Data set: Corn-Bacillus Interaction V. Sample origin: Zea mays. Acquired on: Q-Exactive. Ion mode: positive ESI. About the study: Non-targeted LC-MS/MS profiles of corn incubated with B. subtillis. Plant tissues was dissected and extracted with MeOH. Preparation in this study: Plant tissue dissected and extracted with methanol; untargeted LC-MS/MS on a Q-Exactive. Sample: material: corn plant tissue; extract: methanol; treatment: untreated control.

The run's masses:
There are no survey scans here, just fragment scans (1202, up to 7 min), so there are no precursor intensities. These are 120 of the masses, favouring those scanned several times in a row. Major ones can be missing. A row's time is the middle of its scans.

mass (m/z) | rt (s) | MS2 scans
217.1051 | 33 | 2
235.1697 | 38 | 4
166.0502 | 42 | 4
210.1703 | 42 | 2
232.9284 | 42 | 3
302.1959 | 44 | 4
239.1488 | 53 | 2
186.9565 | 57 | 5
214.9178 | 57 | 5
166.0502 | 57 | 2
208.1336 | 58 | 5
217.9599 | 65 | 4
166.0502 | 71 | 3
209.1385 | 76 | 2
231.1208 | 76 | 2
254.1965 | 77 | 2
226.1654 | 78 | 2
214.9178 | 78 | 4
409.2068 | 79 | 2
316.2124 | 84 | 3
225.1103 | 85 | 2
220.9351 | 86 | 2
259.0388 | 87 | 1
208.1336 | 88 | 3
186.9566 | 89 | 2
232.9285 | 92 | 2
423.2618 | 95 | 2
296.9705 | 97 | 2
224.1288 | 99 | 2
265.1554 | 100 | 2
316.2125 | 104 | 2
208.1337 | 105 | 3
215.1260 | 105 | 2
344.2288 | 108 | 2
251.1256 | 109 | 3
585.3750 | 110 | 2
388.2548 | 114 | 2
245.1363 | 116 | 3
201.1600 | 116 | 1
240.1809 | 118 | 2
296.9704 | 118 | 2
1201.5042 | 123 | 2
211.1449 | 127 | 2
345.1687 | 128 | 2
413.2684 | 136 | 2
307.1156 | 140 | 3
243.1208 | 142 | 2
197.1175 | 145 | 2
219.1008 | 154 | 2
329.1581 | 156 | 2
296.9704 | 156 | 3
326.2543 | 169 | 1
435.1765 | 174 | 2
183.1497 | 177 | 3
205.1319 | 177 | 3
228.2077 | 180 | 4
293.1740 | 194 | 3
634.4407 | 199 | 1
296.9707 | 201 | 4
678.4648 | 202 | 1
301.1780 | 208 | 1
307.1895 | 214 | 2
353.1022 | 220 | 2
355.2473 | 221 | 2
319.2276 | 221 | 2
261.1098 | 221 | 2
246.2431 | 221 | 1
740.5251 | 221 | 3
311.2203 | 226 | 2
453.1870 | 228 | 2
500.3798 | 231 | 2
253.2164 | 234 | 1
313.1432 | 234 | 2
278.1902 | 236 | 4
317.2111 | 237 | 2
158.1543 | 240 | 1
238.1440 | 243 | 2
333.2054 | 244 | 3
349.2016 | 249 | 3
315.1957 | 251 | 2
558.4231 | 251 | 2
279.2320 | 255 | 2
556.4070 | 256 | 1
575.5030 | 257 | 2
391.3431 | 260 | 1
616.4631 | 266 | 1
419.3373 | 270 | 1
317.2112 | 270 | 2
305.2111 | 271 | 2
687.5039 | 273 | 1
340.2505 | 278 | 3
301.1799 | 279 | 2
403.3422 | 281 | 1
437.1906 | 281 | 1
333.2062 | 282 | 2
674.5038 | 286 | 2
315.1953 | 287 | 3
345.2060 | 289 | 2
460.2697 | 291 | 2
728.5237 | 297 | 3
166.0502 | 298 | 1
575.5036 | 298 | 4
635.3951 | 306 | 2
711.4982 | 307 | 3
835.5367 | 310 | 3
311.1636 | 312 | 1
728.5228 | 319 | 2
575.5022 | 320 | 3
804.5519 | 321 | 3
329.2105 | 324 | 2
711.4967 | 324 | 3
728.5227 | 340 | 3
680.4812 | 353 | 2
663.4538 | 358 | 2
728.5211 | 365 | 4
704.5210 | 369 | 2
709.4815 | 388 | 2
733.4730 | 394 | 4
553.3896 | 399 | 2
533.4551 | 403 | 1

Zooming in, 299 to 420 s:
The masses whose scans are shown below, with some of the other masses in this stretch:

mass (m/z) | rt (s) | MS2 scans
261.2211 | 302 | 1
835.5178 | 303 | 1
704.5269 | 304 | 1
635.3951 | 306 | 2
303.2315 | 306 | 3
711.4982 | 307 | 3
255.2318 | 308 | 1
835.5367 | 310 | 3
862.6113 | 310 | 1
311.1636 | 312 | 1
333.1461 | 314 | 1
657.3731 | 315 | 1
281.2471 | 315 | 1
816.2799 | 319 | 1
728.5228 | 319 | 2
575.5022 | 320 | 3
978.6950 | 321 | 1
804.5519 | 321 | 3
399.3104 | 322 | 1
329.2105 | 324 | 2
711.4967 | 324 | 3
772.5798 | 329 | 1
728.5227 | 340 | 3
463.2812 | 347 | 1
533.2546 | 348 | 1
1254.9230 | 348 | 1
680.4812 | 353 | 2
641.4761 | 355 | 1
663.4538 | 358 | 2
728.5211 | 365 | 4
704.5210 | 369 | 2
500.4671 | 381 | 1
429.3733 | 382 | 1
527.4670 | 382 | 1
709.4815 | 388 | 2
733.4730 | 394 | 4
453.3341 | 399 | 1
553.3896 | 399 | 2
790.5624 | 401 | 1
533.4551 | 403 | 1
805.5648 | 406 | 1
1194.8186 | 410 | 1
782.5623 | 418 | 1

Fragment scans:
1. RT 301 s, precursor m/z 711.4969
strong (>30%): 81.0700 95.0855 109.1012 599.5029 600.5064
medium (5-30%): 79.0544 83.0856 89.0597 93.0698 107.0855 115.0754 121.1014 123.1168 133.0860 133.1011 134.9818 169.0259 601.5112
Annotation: Likely CCCCCC=CCC=CCCCCCCCC(=O)OCC(COP(=O)(O)OC)OC(=O)CCCCCCCC=CCC=CCCCCC or a close isomer (C40H71O8P, [M+H]+).
Assigned peaks: m/z 599.5029 C39H67O4+; m/z 169.0259 C4H10O5P+; m/z 133.1011 C10H13+; m/z 123.1168 C9H15+; m/z 121.1014 C9H13+; m/z 115.0754 C6H11O2+; m/z 109.1012 C8H13+; m/z 107.0855 C8H11+; m/z 95.0855 C7H11+; m/z 93.0698 C7H9+; m/z 83.0856 C6H11+; m/z 81.0700 C6H9+; m/z 79.0544 C6H7+
Chance of each structure for C40H71O8P [M+H]+: CCCCCC=CCC=CCCCCCCCC(=O)OCC(COP(=O)(O)OC)OC(=O)CCCCCCCC=CCC=CCCCCC: 0.22; something else: 0.78

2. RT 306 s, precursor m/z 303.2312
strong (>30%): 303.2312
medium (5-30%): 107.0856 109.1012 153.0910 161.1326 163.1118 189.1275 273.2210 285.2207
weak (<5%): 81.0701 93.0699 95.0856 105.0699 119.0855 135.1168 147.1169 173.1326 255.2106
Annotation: The ion is C20H31O2+.
Assigned peaks: m/z 303.2312 C20H31O2+ precursor; m/z 285.2207 C20H29O+ (loss of H2O); m/z 273.2210 C19H29O+ (loss of CH2O); m/z 255.2106 C19H27+ (loss of CH4O2); m/z 189.1275 C13H17O+; m/z 173.1326 C13H17+; m/z 163.1118 C11H15O+; m/z 161.1326 C12H17+; m/z 153.0910 C9H13O2+; m/z 147.1169 C11H15+; m/z 135.1168 C10H15+; m/z 119.0855 C9H11+; m/z 109.1012 C8H13+; m/z 107.0856 C8H11+; m/z 105.0699 C8H9+; m/z 95.0856 C7H11+; m/z 93.0699 C7H9+; m/z 81.0701 C6H9+

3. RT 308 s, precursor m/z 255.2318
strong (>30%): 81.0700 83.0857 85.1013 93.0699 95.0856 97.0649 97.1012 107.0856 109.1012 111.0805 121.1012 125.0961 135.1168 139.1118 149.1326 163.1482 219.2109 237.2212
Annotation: The ion is C16H31O2+. Likely class: Fatty Acyls.
Assigned peaks: m/z 237.2212 C16H29O+ (loss of H2O); m/z 219.2109 C16H27+ (loss of 2 H2O); m/z 139.1118 C9H15O+; m/z 135.1168 C10H15+; m/z 125.0961 C8H13O+; m/z 121.1012 C9H13+; m/z 111.0805 C7H11O+; m/z 109.1012 C8H13+; m/z 107.0856 C8H11+; m/z 97.1012 C7H13+; m/z 97.0649 C6H9O+; m/z 95.0856 C7H11+; m/z 93.0699 C7H9+; m/z 85.1013 C6H13+; m/z 83.0857 C6H11+; m/z 81.0700 C6H9+

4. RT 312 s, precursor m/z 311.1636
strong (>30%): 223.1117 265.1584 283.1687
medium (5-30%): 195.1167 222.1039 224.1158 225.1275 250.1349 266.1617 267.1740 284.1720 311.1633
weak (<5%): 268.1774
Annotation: The ion is C20H23O3+.
Assigned peaks: m/z 311.1633 C20H23O3+ precursor; m/z 283.1687 C19H23O2+ (loss of CO); m/z 267.1740 C19H23O+ (loss of CO2); m/z 265.1584 C19H21O+ (loss of CH2O2); m/z 225.1275 C16H17O+ (loss of C4H6O2); m/z 223.1117 C16H15O+ (loss of C4H8O2); m/z 222.1039 C16H14O+•; m/z 195.1167 C15H15+

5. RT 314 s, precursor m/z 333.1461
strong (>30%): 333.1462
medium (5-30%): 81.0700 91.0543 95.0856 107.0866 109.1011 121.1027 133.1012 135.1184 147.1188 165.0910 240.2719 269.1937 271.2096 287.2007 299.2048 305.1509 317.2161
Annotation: The ion is C20H22NaO3+. Another ion of the same compound would help confirm this.

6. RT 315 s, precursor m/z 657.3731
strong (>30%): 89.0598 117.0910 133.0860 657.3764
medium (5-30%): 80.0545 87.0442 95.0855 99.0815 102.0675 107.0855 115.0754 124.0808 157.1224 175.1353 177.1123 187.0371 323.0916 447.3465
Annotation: Ion C39H54NaO7+, likely [M+Na]+ of C39H54O7; structure open.
Assigned peaks: m/z 657.3764 C39H54NaO7+ precursor; m/z 187.0371 C9H8NaO3+; m/z 157.1224 C9H17O2+; m/z 117.0910 C6H13O2+; m/z 115.0754 C6H11O2+; m/z 107.0855 C8H11+; m/z 99.0815 C6H11O+; m/z 95.0855 C7H11+; m/z 87.0442 C4H7O2+

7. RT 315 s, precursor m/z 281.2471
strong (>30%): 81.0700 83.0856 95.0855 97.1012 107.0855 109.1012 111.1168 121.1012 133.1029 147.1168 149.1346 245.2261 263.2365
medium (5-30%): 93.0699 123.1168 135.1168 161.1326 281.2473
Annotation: The ion is C18H33O2+.
Assigned peaks: m/z 281.2473 C18H33O2+ precursor; m/z 263.2365 C18H31O+ (loss of H2O); m/z 245.2261 C18H29+ (loss of 2 H2O); m/z 147.1168 C11H15+; m/z 135.1168 C10H15+; m/z 123.1168 C9H15+; m/z 121.1012 C9H13+; m/z 111.1168 C8H15+; m/z 109.1012 C8H13+; m/z 107.0855 C8H11+; m/z 97.1012 C7H13+; m/z 95.0855 C7H11+; m/z 93.0699 C7H9+; m/z 83.0856 C6H11+; m/z 81.0700 C6H9+

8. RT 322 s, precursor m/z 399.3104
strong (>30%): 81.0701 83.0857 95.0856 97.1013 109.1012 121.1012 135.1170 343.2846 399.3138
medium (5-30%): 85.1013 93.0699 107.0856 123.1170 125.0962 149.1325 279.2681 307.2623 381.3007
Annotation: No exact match. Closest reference: MG 18:2 ([M+H]+ 355.2843), shifted by +44.0262 (+C2H4O). Likely C23H42O5, observed as [M+H]+. Treat the relationship as a lead only.
Assigned peaks: m/z 399.3138 C23H43O5+ precursor; m/z 381.3007 C23H41O4+ (loss of H2O); m/z 307.2623 C20H35O2+ (loss of C3H8O3); m/z 149.1325 C11H17+; m/z 135.1170 C10H15+; m/z 125.0962 C8H13O+; m/z 123.1170 C9H15+; m/z 121.1012 C9H13+; m/z 109.1012 C8H13+; m/z 107.0856 C8H11+; m/z 97.1013 C7H13+; m/z 95.0856 C7H11+; m/z 93.0699 C7H9+; m/z 85.1013 C6H13+; m/z 83.0857 C6H11+; m/z 81.0701 C6H9+

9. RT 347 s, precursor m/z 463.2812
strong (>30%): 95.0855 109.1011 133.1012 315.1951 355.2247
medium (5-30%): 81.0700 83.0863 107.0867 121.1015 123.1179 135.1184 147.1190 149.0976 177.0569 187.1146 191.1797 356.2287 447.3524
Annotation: Fragments with one fitting formula: 133.1012 C10H13+, 123.1179 C9H15+, 121.1015 C9H13+, 109.1011 C8H13+, 107.0867 C8H11+, 95.0855 C7H11+, 83.0863 C6H11+, 81.0700 C6H9+. Formula: undetermined. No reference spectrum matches.

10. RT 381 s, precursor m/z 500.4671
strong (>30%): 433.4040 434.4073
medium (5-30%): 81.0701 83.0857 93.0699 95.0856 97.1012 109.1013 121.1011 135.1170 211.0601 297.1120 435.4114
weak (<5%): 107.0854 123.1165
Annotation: Ion C30H62NO4+, likely [M+NH4]+ of C30H58O4; structure open.
Assigned peaks: m/z 433.4040 C29H53O2+; m/z 135.1170 C10H15+; m/z 123.1165 C9H15+; m/z 121.1011 C9H13+; m/z 109.1013 C8H13+; m/z 107.0854 C8H11+; m/z 97.1012 C7H13+; m/z 95.0856 C7H11+; m/z 93.0699 C7H9+; m/z 83.0857 C6H11+; m/z 81.0701 C6H9+

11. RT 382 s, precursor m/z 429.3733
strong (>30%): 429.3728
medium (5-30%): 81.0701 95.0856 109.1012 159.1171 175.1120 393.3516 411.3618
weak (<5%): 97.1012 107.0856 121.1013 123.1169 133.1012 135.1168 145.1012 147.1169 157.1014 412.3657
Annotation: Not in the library, but it fragments like 7-Oxocholesterol (CC(C)CCCC(C)C1CCC2C3C(=O)C=C4CC(O)CCC4(C)C3CCC12C) offset by +28.0313 = +C2H4. Likely C29H48O2, observed as [M+H]+. The link is tentative.
Assigned peaks: m/z 429.3728 C29H49O2+ precursor; m/z 411.3618 C29H47O+ (loss of H2O); m/z 393.3516 C29H45+ (loss of 2 H2O); m/z 175.1120 C12H15O+; m/z 159.1171 C12H15+; m/z 157.1014 C12H13+; m/z 147.1169 C11H15+; m/z 145.1012 C11H13+; m/z 135.1168 C10H15+; m/z 133.1012 C10H13+; m/z 123.1169 C9H15+; m/z 121.1013 C9H13+; m/z 109.1012 C8H13+; m/z 107.0856 C8H11+; m/z 97.1012 C7H13+; m/z 95.0856 C7H11+; m/z 81.0701 C6H9+

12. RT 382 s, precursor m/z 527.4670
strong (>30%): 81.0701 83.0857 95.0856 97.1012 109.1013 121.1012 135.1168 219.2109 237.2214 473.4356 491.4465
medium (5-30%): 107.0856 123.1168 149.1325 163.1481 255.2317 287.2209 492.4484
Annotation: Ion C32H63O5+, likely [M+H]+ of C32H62O5; structure open.
Assigned peaks: m/z 491.4465 C32H59O3+ (loss of 2 H2O); m/z 473.4356 C32H57O2+ (loss of 3 H2O); m/z 287.2209 C16H31O4+; m/z 255.2317 C16H31O2+; m/z 237.2214 C16H29O+; m/z 219.2109 C16H27+; m/z 163.1481 C12H19+; m/z 149.1325 C11H17+; m/z 135.1168 C10H15+; m/z 123.1168 C9H15+; m/z 121.1012 C9H13+; m/z 109.1013 C8H13+; m/z 107.0856 C8H11+; m/z 97.1012 C7H13+; m/z 95.0856 C7H11+; m/z 83.0857 C6H11+; m/z 81.0701 C6H9+
Chance of each structure for C32H62O5 [M+H]+: 16-(16-hydroxyhexadecanoyloxy)hexadecanoic acid, O=C(O)CCCCCCCCCCCCCCCOC(=O)CCCCCCCCCCCCCCCO: 0.31; 16-hydroxyhexadecanoyl 16-hydroxyhexadecanoate, O=C(CCCCCCCCCCCCCCCO)OC(=O)CCCCCCCCCCCCCCCO: 0.05; something else: 0.64

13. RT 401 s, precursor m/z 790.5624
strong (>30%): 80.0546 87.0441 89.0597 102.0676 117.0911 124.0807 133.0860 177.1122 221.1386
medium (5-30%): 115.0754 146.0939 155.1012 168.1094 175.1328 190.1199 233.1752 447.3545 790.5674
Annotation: Ion formula probably C49H76NO7+.
Assigned peaks: m/z 790.5674 C49H76NO7+ precursor; m/z 233.1752 C12H25O4+; m/z 175.1328 C9H19O3+; m/z 117.0911 C6H13O2+; m/z 115.0754 C6H11O2+; m/z 87.0441 C4H7O2+

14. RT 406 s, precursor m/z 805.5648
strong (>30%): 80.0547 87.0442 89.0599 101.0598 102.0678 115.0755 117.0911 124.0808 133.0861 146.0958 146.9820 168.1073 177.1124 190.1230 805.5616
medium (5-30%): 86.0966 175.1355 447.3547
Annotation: Fragments with one fitting formula: 89.0599 C4H9O2+, 87.0442 C4H7O2+, 86.0966 C5H12N+. Commonly read as 89.0599 (polyethylene glycol unit), 86.0966 (leucine or isoleucine immonium), though other structures fit. Formula: undetermined. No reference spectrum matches.

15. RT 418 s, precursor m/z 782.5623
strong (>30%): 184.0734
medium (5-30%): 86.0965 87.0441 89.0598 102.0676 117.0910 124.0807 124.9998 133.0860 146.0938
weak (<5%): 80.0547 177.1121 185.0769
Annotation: Fragments with one fitting formula: 89.0598 C4H9O2+, 87.0441 C4H7O2+, 86.0965 C5H12N+. Formula: undetermined. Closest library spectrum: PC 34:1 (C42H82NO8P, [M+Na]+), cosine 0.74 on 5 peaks; too weak to name it.

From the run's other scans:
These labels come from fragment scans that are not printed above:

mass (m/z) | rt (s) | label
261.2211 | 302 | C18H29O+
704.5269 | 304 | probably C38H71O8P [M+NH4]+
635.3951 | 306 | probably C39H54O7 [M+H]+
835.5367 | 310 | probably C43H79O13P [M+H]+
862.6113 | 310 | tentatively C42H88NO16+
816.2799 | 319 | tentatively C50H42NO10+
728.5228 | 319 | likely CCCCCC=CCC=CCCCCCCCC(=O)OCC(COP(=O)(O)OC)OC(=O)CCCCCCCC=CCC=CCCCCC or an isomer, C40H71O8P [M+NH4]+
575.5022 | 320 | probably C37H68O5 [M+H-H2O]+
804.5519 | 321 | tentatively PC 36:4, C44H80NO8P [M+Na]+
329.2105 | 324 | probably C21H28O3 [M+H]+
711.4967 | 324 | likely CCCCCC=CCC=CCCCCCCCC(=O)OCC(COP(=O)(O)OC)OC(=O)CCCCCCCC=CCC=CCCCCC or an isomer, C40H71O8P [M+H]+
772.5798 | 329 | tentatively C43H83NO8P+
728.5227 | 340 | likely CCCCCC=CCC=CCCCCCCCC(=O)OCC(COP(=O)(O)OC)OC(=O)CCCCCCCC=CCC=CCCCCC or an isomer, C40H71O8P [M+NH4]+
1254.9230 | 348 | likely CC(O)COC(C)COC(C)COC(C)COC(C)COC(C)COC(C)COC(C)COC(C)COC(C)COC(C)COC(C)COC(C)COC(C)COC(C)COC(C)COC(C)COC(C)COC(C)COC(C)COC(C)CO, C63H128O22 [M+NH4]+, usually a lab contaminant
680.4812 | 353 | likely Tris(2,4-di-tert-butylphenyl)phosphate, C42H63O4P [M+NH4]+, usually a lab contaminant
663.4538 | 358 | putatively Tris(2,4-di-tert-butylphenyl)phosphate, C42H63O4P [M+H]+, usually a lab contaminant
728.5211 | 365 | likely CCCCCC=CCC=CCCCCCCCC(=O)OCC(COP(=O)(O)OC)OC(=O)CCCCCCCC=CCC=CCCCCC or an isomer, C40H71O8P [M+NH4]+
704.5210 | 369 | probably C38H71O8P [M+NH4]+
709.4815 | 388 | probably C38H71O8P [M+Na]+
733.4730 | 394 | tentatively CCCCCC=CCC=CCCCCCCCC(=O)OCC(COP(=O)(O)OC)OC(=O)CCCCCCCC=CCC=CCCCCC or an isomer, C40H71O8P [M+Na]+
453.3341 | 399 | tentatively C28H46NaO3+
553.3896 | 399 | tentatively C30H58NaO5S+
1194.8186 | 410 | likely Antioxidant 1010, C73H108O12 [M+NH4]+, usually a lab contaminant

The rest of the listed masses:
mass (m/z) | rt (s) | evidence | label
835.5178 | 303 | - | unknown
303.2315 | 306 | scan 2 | C20H31O2+
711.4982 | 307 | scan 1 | likely CCCCCC=CCC=CCCCCCCCC(=O)OCC(COP(=O)(O)OC)OC(=O)CCCCCCCC=CCC=CCCCCC or an isomer, C40H71O8P [M+H]+
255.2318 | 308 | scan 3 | C16H31O2+
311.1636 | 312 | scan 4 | C20H23O3+
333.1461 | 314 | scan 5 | probably C20H22NaO3+
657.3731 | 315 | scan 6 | probably C39H54O7 [M+Na]+
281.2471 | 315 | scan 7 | C18H33O2+
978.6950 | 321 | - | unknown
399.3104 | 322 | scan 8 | probably C23H42O5 [M+H]+
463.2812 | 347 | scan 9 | unknown
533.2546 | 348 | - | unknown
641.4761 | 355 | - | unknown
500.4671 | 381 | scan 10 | probably C30H58O4 [M+NH4]+
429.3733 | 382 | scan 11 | probably C29H48O2 [M+H]+
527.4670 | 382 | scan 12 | probably C32H62O5 [M+H]+
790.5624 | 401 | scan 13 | tentatively C49H76NO7+
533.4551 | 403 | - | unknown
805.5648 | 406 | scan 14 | unknown
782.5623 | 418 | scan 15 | unknown